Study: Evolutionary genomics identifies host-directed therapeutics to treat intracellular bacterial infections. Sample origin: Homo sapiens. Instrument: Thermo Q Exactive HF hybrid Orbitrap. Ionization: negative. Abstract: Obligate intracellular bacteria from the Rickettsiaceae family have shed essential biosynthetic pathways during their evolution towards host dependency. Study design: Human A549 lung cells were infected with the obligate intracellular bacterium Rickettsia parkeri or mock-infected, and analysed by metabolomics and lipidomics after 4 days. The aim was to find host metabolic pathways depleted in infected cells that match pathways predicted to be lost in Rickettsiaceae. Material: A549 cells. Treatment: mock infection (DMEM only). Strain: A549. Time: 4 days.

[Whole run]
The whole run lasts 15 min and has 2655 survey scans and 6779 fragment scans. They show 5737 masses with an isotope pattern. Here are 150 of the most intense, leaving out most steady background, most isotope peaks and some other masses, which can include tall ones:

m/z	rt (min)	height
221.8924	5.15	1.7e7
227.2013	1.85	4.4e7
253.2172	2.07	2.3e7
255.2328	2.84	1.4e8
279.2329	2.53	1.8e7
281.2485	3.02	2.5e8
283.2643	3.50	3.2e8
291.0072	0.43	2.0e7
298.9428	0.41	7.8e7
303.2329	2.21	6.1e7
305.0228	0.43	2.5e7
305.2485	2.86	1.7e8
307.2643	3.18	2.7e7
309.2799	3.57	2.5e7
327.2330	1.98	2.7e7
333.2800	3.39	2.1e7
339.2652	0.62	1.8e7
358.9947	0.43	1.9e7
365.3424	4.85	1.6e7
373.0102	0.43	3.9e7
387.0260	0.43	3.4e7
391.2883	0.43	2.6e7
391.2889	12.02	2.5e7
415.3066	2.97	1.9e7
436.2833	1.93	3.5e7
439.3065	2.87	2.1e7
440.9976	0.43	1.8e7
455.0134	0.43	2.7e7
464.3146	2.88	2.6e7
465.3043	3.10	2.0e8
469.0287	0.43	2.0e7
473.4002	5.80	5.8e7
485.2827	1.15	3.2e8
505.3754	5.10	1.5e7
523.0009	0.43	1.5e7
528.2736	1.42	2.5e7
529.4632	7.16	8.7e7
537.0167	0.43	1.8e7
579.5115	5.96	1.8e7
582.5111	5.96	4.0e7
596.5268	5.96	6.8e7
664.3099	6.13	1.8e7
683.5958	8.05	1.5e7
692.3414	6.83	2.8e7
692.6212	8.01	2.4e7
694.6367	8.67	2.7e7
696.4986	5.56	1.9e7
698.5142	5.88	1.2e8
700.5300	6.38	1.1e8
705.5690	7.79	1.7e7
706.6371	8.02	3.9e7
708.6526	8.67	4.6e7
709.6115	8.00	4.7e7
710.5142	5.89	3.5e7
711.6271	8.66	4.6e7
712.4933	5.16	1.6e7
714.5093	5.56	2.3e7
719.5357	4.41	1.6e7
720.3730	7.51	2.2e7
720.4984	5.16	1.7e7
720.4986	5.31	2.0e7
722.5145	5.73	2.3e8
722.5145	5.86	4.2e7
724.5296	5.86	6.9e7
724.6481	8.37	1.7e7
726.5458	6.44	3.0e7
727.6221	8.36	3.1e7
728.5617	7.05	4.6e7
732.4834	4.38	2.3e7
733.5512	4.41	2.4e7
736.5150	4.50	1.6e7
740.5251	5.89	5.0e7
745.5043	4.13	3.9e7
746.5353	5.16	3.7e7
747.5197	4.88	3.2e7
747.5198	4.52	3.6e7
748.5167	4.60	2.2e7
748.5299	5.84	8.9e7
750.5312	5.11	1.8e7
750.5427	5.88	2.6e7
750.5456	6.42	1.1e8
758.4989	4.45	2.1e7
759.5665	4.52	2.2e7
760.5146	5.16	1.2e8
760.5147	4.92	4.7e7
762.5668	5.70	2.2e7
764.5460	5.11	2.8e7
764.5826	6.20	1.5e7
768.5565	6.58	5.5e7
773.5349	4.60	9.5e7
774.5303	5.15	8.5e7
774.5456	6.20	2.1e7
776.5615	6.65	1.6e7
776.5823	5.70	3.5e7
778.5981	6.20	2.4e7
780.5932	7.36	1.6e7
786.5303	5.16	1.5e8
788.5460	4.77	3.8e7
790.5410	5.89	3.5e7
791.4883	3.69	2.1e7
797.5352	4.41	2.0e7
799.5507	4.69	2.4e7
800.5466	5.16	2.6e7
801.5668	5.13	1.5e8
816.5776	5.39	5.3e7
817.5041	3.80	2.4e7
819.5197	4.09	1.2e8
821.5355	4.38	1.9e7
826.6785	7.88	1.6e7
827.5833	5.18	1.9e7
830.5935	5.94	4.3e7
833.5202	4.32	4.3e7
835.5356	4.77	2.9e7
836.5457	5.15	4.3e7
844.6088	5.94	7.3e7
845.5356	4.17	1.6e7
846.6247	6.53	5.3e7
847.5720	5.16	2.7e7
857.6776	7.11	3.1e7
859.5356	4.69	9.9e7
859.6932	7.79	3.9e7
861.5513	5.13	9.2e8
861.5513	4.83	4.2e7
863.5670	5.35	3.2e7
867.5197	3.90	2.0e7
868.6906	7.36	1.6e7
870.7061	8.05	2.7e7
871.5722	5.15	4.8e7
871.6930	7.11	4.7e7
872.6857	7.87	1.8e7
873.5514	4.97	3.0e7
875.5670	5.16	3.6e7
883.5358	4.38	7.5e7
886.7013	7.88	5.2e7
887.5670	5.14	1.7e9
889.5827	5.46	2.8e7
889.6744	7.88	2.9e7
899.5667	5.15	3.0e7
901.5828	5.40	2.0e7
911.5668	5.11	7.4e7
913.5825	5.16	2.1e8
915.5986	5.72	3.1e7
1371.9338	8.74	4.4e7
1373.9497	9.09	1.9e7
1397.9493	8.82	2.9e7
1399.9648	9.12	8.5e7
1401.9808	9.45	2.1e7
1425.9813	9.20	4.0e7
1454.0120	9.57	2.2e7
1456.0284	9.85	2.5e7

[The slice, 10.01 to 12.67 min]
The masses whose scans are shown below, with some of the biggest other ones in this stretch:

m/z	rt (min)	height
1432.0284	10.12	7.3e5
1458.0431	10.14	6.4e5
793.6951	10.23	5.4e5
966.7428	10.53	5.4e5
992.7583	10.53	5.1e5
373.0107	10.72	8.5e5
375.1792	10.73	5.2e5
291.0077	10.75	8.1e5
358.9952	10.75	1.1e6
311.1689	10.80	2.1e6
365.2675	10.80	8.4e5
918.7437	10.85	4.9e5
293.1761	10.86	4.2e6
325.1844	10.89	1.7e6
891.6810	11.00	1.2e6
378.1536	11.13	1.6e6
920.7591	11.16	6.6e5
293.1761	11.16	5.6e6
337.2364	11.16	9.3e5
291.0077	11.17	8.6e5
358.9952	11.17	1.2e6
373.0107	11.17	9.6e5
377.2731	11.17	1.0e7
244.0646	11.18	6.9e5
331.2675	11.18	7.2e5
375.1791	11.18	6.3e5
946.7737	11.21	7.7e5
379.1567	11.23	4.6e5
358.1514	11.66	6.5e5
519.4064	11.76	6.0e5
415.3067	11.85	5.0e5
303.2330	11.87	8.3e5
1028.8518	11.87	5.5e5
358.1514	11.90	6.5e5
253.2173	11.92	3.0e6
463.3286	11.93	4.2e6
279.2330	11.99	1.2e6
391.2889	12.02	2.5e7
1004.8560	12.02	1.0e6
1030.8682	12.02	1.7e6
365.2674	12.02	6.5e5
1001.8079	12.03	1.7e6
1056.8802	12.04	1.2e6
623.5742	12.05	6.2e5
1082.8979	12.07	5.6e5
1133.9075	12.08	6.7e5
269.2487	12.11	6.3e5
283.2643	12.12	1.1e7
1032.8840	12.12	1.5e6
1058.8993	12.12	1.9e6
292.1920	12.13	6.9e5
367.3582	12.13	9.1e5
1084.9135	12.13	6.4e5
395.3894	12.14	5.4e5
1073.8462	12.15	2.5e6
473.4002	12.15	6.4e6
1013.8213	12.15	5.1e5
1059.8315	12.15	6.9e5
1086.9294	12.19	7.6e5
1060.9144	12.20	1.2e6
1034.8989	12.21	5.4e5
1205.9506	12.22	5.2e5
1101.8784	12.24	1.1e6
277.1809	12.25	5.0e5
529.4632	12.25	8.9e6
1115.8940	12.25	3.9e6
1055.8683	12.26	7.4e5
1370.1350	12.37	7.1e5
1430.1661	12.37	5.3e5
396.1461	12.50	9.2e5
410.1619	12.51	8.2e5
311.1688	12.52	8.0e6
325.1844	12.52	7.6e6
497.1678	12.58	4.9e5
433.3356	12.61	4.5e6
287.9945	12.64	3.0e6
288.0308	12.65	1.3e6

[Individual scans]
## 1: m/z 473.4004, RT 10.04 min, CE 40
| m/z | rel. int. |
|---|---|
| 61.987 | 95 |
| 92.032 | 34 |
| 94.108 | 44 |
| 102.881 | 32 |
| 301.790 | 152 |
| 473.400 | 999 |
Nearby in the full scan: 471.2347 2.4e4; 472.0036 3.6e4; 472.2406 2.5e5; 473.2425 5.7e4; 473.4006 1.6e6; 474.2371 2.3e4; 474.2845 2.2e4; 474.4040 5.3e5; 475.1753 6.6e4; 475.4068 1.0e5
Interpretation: Tentative composition C31H53O3-. This scan alone may not settle the call.

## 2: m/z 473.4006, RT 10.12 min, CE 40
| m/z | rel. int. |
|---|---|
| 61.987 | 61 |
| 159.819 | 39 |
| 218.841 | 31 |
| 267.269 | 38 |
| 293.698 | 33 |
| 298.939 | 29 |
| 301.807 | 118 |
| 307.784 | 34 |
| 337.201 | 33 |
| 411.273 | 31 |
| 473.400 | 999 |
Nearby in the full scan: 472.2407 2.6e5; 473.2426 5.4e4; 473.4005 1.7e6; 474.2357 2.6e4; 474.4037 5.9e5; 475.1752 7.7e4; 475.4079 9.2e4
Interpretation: Tentative composition C31H53O3-.

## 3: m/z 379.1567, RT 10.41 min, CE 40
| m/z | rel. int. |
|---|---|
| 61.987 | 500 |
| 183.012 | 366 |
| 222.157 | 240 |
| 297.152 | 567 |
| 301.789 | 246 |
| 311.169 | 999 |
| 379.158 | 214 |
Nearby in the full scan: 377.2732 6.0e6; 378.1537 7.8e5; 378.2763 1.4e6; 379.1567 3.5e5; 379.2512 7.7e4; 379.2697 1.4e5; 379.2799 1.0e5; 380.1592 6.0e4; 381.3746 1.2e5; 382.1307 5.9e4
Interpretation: The ion is C18H28NaO5S-. Class: Benzene and substituted derivatives. Another ion of the same compound would help confirm this.
Peaks: 379.158: C18H28NaO5S- precursor; 311.169: C17H27O3S- (loss of CHNaO2); 297.152: C16H25O3S- (loss of C2H3NaO2); 183.012: C8H7O3S-

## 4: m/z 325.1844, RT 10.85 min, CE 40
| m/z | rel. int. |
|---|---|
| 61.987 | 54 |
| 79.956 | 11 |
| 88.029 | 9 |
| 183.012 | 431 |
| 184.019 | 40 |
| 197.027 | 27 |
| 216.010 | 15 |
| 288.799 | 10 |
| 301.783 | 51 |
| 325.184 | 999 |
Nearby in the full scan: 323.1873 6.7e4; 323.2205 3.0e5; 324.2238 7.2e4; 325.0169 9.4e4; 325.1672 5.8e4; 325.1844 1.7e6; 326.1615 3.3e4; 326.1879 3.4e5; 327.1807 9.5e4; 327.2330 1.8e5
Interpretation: The ion is C18H29O3S-.
Peaks: 325.184: C18H29O3S- precursor; 197.027: C9H9O3S-; 183.012: C8H7O3S-

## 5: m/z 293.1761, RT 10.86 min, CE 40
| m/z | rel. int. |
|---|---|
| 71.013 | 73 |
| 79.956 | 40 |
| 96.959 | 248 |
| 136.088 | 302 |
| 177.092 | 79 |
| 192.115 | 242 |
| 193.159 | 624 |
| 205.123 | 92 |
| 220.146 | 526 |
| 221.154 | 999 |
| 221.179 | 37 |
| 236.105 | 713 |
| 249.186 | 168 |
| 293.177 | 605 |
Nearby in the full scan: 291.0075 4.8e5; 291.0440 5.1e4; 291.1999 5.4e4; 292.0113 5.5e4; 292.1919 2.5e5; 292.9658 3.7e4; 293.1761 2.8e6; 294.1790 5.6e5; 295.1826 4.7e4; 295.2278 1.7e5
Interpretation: Level 4: C17H25O4-.
Peaks: 293.177: C17H25O4- precursor; 249.186: C16H25O2- (loss of CO2); 236.105: C13H16O4-•; 221.154: C14H21O2- (loss of C3H4O2); 220.146: C14H20O2-•; 205.123: C13H17O2- (loss of C4H8O2); 193.159: C13H21O-; 192.115: C12H16O2-•; 177.092: C11H13O2-

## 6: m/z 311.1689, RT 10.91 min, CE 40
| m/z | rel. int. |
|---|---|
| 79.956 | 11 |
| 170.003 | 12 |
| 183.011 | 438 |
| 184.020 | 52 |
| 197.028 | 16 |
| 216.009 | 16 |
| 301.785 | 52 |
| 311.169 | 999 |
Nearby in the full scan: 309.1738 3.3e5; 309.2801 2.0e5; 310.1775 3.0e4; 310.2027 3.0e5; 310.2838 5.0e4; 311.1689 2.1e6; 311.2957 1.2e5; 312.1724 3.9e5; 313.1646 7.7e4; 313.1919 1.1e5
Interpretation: Likely formula C17H28O3S ([M-H]-, ion C17H27O3S-).
Peaks: 311.169: C17H27O3S- precursor; 184.020: C8H8O3S-•; 183.011: C8H7O3S-
Ranked candidates for C17H28O3S [M-H]-: 4-undecan-3-ylbenzenesulfonic acid, CCCCCCCCC(CC)c1ccc(S(=O)(=O)O)cc1 13%; 4-undecan-6-ylbenzenesulfonic acid, CCCCCC(CCCCC)c1ccc(S(=O)(=O)O)cc1 11%; C11-LAS, CCCCCCC(CCCC)c1ccc(S(=O)(=O)O)cc1 7%; 4-undecan-2-ylbenzenesulfonic acid, CCCCCCCCCC(C)c1ccc(S(=O)(=O)O)cc1 7%; other 62%

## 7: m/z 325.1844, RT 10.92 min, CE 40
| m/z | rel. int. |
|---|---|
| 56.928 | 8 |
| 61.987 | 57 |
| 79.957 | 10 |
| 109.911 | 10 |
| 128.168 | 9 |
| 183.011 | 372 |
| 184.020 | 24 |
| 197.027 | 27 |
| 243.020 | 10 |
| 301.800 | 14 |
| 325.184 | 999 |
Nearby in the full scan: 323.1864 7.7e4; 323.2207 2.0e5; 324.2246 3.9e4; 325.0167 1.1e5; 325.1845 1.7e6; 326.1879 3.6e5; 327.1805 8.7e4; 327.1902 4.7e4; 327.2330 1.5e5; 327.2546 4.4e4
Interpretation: The ion is C18H29O3S-.
Peaks: 325.184: C18H29O3S- precursor; 197.027: C9H9O3S-; 183.011: C8H7O3S-

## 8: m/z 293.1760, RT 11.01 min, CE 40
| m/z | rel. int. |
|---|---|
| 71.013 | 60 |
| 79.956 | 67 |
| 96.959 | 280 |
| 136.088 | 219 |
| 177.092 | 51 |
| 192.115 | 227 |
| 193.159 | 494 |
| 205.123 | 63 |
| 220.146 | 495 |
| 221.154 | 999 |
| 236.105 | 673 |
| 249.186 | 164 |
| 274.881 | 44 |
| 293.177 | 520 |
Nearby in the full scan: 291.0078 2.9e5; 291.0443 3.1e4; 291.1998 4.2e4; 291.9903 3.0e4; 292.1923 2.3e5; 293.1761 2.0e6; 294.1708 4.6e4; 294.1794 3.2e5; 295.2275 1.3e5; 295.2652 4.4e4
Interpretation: Level 4: C17H25O4-.
Peaks: 293.177: C17H25O4- precursor; 249.186: C16H25O2- (loss of CO2); 236.105: C13H16O4-•; 221.154: C14H21O2- (loss of C3H4O2); 220.146: C14H20O2-•; 205.123: C13H17O2- (loss of C4H8O2); 193.159: C13H21O-; 192.115: C12H16O2-•; 177.092: C11H13O2-; 136.088: C9H12O-•

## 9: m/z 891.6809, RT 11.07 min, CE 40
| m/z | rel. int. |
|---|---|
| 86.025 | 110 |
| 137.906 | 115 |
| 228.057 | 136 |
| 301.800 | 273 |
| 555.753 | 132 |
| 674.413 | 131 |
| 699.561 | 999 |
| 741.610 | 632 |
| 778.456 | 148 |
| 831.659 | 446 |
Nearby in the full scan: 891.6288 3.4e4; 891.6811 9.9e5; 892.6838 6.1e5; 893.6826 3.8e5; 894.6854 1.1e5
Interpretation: Precursor loses C2H4O2 to 831.659. Formula: undetermined. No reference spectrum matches.

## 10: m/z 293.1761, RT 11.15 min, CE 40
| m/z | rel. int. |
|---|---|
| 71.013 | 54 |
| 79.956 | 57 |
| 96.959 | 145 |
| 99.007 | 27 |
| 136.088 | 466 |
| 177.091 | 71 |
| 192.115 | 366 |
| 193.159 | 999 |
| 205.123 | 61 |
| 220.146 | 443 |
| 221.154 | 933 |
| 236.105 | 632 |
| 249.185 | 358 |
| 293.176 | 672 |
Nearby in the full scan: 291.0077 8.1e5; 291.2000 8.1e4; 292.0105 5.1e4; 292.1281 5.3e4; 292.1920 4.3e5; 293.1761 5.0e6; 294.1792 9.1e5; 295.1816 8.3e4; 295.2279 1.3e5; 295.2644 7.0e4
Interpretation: Precursor ion composition C17H25O4-; no structure assigned.
Peaks: 293.176: C17H25O4- precursor; 249.185: C16H25O2- (loss of CO2); 236.105: C13H16O4-•; 221.154: C14H21O2- (loss of C3H4O2); 220.146: C14H20O2-•; 205.123: C13H17O2- (loss of C4H8O2); 193.159: C13H21O-; 192.115: C12H16O2-•; 177.091: C11H13O2-

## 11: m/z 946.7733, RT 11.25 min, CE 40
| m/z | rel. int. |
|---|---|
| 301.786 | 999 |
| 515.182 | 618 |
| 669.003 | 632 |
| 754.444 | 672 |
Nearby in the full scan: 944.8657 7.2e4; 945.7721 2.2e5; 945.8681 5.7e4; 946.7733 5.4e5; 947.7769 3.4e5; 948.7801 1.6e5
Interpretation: Tentative composition C57H104NO9-. Some main peaks are unassigned, so the spectrum may be mixed.

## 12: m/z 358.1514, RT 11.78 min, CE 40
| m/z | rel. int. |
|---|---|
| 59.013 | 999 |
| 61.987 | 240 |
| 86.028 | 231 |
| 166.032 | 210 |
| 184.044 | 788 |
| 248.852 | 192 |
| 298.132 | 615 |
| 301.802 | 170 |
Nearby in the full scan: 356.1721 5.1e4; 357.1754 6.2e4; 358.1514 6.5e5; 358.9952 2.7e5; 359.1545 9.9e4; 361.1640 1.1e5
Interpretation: Tentative composition C16H24NO8-.

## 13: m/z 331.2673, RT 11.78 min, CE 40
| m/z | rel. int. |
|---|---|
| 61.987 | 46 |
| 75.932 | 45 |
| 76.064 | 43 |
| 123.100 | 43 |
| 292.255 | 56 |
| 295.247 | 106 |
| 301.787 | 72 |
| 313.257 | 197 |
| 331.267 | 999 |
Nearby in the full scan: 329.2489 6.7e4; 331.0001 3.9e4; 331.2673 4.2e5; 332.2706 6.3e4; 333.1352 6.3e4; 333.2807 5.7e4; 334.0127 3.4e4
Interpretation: Tentative composition C19H39O2S-.

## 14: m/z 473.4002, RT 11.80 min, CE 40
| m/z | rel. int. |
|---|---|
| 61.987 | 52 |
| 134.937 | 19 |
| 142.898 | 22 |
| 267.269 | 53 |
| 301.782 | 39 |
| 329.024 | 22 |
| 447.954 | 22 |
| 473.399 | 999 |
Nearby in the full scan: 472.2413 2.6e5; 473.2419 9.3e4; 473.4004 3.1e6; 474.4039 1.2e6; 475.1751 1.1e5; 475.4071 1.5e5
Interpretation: Tentative composition C31H53O3-. This scan alone may not settle the call.

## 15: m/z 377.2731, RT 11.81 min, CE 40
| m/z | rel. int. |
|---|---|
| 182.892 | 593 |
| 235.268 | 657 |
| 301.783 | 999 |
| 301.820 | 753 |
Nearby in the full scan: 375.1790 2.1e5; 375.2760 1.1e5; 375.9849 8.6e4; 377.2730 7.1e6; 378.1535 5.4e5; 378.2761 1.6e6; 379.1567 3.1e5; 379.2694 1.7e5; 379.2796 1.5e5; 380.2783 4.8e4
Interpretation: Tentative composition C20H41O4S-. Another ion of the same compound would help confirm this. Some main peaks are unassigned, so the spectrum may be mixed.

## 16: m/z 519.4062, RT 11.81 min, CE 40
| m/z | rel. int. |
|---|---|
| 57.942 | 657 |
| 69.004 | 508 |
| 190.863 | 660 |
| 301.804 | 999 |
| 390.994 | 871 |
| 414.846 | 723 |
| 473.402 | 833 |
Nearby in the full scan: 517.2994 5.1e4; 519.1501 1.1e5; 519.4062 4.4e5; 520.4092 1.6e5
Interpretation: Tentative composition C32H55O5-. Some main peaks are unassigned, so the spectrum may be mixed.

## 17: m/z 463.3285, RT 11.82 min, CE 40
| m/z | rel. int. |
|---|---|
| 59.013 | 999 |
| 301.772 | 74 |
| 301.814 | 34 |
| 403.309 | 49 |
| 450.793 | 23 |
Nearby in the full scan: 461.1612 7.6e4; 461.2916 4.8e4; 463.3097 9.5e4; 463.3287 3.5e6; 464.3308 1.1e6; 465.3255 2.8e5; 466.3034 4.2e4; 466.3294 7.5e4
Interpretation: Tentative composition C24H47O8-. This scan alone may not settle the call.

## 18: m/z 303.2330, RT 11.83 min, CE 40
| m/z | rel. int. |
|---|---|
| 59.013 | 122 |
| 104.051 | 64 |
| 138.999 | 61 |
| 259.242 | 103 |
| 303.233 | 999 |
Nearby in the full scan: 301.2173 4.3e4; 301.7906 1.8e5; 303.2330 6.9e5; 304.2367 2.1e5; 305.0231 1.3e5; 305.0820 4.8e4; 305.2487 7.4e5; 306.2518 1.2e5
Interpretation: The ion is C20H31O2-. This scan alone may not settle the call.

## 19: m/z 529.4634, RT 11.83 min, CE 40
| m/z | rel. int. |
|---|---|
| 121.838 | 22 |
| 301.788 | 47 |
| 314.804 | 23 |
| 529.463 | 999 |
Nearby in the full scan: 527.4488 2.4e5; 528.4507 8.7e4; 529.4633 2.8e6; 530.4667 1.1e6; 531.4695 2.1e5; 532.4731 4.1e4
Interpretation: Tentative composition C35H61O3-. This scan alone may not settle the call.

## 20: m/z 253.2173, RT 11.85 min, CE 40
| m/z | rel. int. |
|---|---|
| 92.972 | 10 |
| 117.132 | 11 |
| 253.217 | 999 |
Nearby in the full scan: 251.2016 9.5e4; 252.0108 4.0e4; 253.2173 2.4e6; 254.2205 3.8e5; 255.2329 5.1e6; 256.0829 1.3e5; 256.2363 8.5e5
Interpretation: The ion is C16H29O2-. This scan alone may not settle the call.

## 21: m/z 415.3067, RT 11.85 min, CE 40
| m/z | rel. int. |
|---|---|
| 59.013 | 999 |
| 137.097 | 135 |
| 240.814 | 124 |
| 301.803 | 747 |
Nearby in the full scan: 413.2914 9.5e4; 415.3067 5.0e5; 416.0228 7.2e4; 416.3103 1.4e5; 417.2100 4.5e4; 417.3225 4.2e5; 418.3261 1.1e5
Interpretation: Tentative composition C23H43O6-. This scan alone may not settle the call.

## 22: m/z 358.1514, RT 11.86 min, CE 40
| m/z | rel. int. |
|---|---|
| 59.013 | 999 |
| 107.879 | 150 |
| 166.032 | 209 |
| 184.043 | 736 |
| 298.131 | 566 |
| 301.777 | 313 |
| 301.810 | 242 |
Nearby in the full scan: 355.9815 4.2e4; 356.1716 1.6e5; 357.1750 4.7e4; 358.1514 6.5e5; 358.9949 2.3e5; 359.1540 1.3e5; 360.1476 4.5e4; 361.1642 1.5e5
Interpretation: Tentative composition C16H24NO8-. Some main peaks are unassigned, so the spectrum may be mixed.

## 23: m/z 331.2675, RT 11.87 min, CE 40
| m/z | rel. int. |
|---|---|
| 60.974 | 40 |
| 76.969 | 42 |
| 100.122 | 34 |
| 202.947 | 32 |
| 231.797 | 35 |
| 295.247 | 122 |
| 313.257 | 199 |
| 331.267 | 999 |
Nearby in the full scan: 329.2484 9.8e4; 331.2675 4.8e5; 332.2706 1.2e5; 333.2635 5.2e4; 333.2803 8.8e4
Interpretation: Tentative composition C19H39O2S-. This scan alone may not settle the call.
Peaks: 331.267: C19H39O2S- precursor; 313.257: C19H37OS- (loss of H2O); 295.247: C19H35S- (loss of 2 H2O)

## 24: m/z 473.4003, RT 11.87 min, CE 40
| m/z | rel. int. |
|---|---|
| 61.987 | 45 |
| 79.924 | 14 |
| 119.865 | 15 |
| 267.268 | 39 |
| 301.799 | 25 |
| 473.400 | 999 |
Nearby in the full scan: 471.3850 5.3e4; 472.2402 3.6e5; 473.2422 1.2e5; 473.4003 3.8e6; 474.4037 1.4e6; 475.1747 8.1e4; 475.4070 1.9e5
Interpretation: Tentative composition C31H53O3-. This scan alone may not settle the call.

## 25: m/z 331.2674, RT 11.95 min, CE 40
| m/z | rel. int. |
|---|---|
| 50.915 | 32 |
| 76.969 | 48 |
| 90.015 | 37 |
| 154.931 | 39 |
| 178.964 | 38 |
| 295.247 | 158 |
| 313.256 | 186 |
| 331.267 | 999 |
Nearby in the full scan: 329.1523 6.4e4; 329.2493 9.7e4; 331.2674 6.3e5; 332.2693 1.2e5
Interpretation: Tentative composition C19H39O2S-. This scan alone may not settle the call.
Peaks: 331.267: C19H39O2S- precursor; 313.256: C19H37OS- (loss of H2O); 295.247: C19H35S- (loss of 2 H2O)

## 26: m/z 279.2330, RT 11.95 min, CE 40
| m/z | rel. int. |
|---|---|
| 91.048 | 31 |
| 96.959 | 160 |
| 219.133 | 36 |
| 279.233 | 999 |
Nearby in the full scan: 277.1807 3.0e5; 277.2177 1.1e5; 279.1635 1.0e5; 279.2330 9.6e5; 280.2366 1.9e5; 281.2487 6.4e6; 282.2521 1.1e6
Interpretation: Tentative composition C18H31O2-.

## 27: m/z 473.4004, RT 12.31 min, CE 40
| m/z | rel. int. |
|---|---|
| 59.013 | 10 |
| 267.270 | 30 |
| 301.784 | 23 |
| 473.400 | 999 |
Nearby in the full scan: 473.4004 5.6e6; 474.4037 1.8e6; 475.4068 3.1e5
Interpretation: The ion is C31H53O3-.
Peaks: 473.400: C31H53O3- precursor; 267.270: C18H35O-; 59.013: C2H3O2-
Ranked candidates for C31H54O3 [M-H]-: CCC(O)(CCC(C)C1CCC2C3CCC4CC(OC(C)=O)CCC4(C)C3CCC12C)C(C)C 6%; CCC(CCC(C)C1(O)CCC2C3CCC4CC(OC(C)=O)CCC4(C)C3CCC21C)C(C)C 3%; octadecyl 2-[(4-hydroxyphenyl)methyl]-3,3-dimethylbutanoate, CCCCCCCCCCCCCCCCCCOC(=O)C(Cc1ccc(O)cc1)C(C)(C)C 3%; other 88%

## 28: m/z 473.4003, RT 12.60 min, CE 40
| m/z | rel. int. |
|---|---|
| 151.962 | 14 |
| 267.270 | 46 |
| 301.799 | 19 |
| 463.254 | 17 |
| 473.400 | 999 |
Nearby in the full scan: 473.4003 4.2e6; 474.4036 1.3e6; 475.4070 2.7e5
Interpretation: Tentative composition C31H53O3-.

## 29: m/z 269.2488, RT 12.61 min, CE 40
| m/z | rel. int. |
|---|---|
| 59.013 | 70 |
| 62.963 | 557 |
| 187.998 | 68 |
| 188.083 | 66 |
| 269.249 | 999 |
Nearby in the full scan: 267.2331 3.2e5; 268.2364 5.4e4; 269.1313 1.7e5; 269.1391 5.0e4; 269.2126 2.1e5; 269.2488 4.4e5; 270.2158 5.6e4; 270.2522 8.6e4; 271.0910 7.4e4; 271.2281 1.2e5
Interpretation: Tentative composition C17H33O2-.

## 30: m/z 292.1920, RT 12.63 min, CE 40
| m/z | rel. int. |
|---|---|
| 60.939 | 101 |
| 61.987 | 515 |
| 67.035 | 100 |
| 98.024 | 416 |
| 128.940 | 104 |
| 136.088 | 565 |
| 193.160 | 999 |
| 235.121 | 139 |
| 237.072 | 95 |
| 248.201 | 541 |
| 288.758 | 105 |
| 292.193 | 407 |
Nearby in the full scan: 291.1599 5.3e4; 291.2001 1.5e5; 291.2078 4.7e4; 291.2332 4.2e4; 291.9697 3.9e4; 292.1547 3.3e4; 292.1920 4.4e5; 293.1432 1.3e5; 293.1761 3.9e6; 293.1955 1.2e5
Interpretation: Precursor loses CO2 to 248.201. Formula: undetermined. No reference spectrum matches.

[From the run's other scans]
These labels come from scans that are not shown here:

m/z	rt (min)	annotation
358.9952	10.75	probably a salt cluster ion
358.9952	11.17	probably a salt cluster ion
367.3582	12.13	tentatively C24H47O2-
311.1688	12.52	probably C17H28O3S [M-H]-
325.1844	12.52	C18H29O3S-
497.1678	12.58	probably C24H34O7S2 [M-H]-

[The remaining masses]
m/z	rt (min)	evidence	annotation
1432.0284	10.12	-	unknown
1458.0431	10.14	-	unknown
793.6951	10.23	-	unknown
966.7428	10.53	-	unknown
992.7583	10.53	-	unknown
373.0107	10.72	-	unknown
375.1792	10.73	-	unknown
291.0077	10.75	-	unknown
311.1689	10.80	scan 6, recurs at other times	probably C17H28O3S [M-H]- (perhaps background, or a peak's tail)
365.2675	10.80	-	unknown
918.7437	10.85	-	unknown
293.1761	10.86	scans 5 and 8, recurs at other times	C17H25O4- (perhaps background, or a peak's tail)
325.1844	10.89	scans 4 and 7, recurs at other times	C18H29O3S- (perhaps background, or a peak's tail)
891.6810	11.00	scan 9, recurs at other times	unknown (perhaps background, or a peak's tail)
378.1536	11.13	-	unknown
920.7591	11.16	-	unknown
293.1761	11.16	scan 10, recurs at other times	C17H25O4- (perhaps background, or a peak's tail)
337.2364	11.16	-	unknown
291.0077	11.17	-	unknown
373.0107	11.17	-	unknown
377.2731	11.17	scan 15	tentatively C20H41O4S- (the spectrum may be mixed)
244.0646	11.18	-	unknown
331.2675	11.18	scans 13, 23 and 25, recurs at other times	tentatively C19H39O2S- (perhaps background, or a peak's tail)
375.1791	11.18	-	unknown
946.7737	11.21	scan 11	tentatively C57H104NO9- (the spectrum may be mixed)
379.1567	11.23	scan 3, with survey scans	probably an isotope peak of 378.1536, and not the ion that its scan alone suggests
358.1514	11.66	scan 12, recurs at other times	tentatively C16H24NO8- (perhaps background, or a peak's tail)
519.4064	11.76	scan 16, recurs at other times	tentatively C32H55O5- (the spectrum may be mixed) (perhaps background, or a peak's tail)
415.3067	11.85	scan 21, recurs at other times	tentatively C23H43O6- (perhaps background, or a peak's tail)
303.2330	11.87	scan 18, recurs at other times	probably C20H31O2- (perhaps background, or a peak's tail)
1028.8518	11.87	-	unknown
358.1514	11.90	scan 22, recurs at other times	tentatively C16H24NO8- (the spectrum may be mixed) (perhaps background, or a peak's tail)
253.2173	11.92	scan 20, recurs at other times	probably C16H29O2- (perhaps background, or a peak's tail)
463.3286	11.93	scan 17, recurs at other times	tentatively C24H47O8- (perhaps background, or a peak's tail)
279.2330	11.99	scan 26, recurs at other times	tentatively C18H31O2- (perhaps background, or a peak's tail)
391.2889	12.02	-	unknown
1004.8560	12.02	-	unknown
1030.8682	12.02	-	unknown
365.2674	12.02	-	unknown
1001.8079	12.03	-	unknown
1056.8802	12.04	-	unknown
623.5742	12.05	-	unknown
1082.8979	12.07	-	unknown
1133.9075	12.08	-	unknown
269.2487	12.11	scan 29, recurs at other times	tentatively C17H33O2- (perhaps background, or a peak's tail)
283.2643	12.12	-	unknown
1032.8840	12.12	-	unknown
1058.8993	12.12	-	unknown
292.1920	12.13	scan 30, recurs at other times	unknown (perhaps background, or a peak's tail)
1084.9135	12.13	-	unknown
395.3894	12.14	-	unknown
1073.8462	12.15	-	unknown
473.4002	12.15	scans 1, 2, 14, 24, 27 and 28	tentatively C31H53O3-
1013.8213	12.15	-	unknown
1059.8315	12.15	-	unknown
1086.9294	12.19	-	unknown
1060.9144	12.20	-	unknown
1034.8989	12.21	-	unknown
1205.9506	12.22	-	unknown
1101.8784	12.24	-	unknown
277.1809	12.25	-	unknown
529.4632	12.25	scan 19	tentatively C35H61O3-
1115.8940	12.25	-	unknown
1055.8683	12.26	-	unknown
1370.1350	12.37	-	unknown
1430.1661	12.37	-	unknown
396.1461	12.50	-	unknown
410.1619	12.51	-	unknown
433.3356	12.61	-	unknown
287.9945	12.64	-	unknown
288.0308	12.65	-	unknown